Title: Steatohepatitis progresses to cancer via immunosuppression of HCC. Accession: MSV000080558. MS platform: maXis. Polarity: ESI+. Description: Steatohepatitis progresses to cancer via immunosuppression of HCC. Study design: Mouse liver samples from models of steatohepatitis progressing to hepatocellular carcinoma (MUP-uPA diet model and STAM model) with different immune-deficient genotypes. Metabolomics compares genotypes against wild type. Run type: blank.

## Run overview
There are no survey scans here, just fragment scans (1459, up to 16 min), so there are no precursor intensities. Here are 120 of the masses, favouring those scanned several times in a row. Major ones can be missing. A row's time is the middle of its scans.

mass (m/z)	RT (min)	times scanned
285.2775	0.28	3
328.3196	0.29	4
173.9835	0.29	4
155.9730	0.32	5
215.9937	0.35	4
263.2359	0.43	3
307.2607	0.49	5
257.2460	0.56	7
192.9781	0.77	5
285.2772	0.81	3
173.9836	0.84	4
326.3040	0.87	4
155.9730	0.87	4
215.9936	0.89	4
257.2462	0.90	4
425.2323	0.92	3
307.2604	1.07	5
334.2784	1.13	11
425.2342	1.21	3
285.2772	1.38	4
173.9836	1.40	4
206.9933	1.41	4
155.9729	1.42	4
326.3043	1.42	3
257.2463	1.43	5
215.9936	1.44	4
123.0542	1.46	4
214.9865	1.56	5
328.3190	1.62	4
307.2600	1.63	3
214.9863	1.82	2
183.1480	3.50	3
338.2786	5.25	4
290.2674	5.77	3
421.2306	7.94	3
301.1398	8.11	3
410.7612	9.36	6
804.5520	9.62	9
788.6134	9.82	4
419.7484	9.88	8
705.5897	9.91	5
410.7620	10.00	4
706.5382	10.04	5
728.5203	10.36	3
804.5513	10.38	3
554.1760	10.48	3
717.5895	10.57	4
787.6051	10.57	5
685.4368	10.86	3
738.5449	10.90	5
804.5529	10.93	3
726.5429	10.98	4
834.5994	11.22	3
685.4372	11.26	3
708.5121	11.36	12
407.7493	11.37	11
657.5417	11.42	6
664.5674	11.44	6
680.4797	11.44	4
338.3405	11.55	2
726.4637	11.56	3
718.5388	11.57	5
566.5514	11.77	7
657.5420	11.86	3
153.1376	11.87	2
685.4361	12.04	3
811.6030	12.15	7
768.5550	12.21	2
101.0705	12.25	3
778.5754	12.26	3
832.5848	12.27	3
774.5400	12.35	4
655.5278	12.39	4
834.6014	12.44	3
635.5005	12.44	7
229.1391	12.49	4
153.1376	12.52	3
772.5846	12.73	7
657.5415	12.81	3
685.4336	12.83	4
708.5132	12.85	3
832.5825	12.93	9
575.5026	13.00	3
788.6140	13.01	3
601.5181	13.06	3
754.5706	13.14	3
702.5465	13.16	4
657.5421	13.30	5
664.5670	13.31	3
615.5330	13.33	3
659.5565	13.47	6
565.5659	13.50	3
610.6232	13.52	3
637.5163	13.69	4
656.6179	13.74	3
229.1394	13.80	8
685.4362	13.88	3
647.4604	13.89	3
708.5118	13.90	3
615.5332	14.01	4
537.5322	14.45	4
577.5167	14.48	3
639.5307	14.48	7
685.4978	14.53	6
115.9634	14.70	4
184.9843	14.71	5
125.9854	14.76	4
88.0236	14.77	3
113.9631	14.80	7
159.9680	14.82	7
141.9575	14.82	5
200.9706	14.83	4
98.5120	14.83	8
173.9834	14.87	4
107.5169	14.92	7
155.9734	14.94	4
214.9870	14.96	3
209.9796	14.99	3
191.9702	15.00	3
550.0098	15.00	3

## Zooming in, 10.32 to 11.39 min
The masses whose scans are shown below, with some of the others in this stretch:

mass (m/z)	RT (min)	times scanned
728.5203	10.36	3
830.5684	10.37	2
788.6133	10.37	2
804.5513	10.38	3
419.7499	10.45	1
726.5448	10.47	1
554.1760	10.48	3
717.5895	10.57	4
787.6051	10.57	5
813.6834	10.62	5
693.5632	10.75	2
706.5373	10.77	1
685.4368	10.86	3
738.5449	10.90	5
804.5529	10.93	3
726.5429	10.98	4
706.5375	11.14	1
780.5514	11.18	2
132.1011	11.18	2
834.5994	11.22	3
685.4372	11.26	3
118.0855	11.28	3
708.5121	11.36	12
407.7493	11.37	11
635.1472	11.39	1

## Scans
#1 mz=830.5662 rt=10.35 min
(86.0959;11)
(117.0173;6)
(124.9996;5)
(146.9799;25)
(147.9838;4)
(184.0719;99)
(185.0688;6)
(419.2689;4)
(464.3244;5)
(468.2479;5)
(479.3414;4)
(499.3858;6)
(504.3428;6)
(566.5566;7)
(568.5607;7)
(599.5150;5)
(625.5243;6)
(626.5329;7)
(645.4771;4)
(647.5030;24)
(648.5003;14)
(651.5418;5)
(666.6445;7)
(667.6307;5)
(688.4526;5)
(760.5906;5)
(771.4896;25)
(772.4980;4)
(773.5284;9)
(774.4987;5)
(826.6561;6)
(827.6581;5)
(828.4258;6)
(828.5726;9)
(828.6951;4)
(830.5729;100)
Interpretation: Likely the lipid PC 40:8 (C48H80NO8P, [M+H]+).
Fragment ions:
- m/z 86.0959 C5H12N+
- m/z 117.0173 C4H5O4+
- m/z 124.9996 C2H6O4P+
- m/z 184.0719 C5H15NO4P+
- m/z 468.2479 C24H39NO6P+
- m/z 625.5243 C41H69O4+
- m/z 771.4896 C45H72O8P+ loss of C3H9N
- m/z 772.4980 C44H71NO8P+ loss of C4H10
- m/z 774.4987 C44H73NO8P+ loss of C4H8
- m/z 830.5729 precursor

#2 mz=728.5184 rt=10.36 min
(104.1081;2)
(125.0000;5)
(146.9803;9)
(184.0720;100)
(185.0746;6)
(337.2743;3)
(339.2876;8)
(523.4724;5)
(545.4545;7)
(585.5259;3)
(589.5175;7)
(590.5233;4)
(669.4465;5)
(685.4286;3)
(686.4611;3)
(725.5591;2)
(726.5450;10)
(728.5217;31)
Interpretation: Likely formula C40H74NO8P ([M+H]+, ion C40H75NO8P+). Class: Glycerophospholipids.
Fragment ions:
- m/z 125.0000 C2H6O4P+
- m/z 184.0720 C5H15NO4P+
- m/z 339.2876 C21H39O3+
- m/z 523.4724 C33H63O4+
- m/z 545.4545 C35H61O4+
- m/z 589.5175 C38H69O4+
- m/z 669.4465 C37H66O8P+ loss of C3H9N
- m/z 728.5217 precursor

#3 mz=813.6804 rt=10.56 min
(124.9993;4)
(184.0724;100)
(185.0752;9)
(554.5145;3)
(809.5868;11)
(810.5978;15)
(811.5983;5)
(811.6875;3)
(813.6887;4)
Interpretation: Level 3: SM 42:2;O2 | C47H93N2O6P | [M+H]+.
Fragment ions:
- m/z 184.0724 C5H15NO4P+
- m/z 813.6887 precursor

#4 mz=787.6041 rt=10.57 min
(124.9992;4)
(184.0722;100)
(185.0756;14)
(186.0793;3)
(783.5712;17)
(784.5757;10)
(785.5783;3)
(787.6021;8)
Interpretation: Tentative composition C44H85NO8P+. The selected precursor is its M+1 isotope peak.

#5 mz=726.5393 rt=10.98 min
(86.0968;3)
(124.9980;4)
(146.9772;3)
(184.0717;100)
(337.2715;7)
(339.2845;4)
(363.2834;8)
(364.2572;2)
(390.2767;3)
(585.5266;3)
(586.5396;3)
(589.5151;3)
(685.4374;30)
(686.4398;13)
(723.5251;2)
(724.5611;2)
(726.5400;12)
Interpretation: Tentative composition C41H77NO7P+.
Fragment ions:
- m/z 124.9980 C2H6O4P+
- m/z 184.0717 C5H15NO4P+
- m/z 337.2715 C21H37O3+
- m/z 726.5400 precursor

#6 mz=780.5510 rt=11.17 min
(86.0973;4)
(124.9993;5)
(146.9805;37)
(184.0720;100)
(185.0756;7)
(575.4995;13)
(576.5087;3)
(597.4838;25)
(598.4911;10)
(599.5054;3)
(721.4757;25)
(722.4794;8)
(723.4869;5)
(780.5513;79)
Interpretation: Tentative composition C42H80NNaO8P+. Class: Glycerophospholipids.
Fragment ions:
- m/z 86.0973 C5H12N+
- m/z 146.9805 C2H5NaO4P+
- m/z 721.4757 C39H71NaO8P+ loss of C3H9N
- m/z 723.4869 C39H73NaO8P+ loss of C3H7N
- m/z 780.5513 precursor

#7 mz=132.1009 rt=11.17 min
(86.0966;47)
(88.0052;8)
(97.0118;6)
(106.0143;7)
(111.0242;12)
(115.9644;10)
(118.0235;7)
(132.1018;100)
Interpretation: [M+H]+ of C6H13NO2; a weak lead is Leucine, CC(C)CC(N)C(=O)O or something close to it.

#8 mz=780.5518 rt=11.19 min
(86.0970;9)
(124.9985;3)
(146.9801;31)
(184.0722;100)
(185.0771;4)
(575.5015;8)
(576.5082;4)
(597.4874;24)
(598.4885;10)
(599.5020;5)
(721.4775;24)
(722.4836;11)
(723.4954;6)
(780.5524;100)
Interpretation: Tentative composition C42H80NNaO8P+. Class: Glycerophospholipids.
Fragment ions:
- m/z 86.0970 C5H12N+
- m/z 721.4775 C39H71NaO8P+ loss of C3H9N
- m/z 723.4954 C39H73NaO8P+ loss of C3H7N
- m/z 780.5524 precursor

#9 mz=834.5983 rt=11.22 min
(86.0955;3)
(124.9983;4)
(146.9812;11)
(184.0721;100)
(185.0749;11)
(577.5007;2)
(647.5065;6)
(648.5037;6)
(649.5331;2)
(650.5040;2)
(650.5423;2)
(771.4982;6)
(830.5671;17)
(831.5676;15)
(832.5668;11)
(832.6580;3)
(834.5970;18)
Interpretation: Likely the lipid PC 40:6 (C48H84NO8P, [M+H]+).
Fragment ions:
- m/z 124.9983 C2H6O4P+
- m/z 184.0721 C5H15NO4P+
- m/z 647.5065 C36H72O7P+
- m/z 834.5970 precursor

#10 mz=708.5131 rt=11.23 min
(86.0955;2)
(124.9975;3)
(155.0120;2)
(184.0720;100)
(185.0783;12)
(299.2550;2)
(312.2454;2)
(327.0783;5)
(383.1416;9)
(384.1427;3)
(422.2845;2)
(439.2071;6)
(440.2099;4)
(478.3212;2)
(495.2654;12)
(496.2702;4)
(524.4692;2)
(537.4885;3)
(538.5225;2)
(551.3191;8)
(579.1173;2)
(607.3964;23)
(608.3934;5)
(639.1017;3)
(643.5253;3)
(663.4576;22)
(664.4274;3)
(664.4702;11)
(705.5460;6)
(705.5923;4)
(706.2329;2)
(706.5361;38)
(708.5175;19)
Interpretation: Likely the lipid PS O-31:0 (C37H74NO9P, [M+H]+). This scan alone may not settle the call.
Fragment ions:
- m/z 184.0720 C5H15NO4P+
- m/z 439.2071 C19H36O9P+
- m/z 607.3964 C31H60O9P+
- m/z 608.3934 C30H59NO9P+
- m/z 663.4576 C35H68O9P+ loss of C2H7N
- m/z 708.5175 precursor

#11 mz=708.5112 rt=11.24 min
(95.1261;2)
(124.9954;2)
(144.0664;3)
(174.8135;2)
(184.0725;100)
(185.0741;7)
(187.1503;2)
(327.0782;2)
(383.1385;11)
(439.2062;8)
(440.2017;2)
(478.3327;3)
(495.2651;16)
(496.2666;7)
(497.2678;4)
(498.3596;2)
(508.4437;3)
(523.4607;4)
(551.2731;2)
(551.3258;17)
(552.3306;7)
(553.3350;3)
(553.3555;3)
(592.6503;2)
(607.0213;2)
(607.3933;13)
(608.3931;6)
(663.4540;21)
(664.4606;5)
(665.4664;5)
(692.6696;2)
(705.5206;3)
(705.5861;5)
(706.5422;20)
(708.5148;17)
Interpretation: Likely the lipid PS O-31:0 (C37H74NO9P, [M+H]+). This scan alone may not settle the call.
Fragment ions:
- m/z 184.0725 C5H15NO4P+
- m/z 439.2062 C19H36O9P+
- m/z 607.3933 C31H60O9P+
- m/z 608.3931 C30H59NO9P+
- m/z 663.4540 C35H68O9P+ loss of C2H7N
- m/z 664.4606 C34H67NO9P+ loss of C3H8
- m/z 708.5148 precursor

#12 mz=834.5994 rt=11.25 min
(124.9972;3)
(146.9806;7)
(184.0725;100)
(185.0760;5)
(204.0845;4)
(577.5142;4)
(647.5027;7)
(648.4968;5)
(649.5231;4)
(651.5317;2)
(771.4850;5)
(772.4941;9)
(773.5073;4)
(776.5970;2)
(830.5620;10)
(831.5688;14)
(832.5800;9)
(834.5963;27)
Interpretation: Likely the lipid PC 40:6 (C48H84NO8P, [M+H]+).
Fragment ions:
- m/z 184.0725 C5H15NO4P+
- m/z 647.5027 C36H72O7P+
- m/z 648.4968 C35H71NO7P+
- m/z 834.5963 precursor

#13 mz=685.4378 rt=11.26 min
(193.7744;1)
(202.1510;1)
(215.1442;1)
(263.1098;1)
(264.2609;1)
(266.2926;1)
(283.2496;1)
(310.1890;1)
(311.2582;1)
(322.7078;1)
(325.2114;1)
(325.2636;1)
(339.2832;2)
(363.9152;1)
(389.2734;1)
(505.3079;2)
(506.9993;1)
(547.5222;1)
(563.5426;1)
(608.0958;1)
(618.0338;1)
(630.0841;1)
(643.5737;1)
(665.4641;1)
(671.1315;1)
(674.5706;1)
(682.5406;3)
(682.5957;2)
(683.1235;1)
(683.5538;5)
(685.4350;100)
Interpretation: The ion is C42H63NaO4P+. This ion alone may not settle the call.

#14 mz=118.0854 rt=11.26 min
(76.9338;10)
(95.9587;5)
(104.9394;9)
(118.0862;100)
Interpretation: Tentative composition C5H12NO2+.

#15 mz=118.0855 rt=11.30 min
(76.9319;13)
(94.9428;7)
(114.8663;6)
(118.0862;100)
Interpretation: Tentative composition C5H12NO2+.

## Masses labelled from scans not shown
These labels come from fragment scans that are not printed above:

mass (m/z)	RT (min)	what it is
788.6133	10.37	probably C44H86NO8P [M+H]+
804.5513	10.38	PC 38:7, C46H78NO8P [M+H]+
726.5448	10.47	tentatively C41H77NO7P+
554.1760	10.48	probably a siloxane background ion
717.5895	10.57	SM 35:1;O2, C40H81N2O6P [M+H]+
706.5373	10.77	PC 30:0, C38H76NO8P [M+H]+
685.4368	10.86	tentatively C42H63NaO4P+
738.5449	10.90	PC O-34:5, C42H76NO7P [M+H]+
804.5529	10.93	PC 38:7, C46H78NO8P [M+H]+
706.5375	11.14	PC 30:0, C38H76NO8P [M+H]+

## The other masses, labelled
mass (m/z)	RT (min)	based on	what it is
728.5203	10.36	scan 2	probably C40H74NO8P [M+H]+
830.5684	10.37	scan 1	likely PC 40:8, C48H80NO8P [M+H]+
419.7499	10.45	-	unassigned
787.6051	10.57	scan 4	perhaps an isotope peak of C44H85NO8P+
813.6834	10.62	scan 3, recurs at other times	SM 42:2;O2, C47H93N2O6P [M+H]+ (perhaps background, or a peak's tail)
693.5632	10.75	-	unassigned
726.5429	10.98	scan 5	tentatively C41H77NO7P+
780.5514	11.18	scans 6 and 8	tentatively C42H80NNaO8P+
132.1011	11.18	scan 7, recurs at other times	tentatively Leucine or an isomer, C6H13NO2 [M+H]+ (perhaps background, or a peak's tail)
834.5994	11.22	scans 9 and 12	likely PC 40:6, C48H84NO8P [M+H]+
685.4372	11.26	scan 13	probably C42H63NaO4P+
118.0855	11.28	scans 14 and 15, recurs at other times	tentatively C5H12NO2+ (perhaps background, or a peak's tail)
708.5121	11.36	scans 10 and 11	likely PS O-31:0, C37H74NO9P [M+H]+
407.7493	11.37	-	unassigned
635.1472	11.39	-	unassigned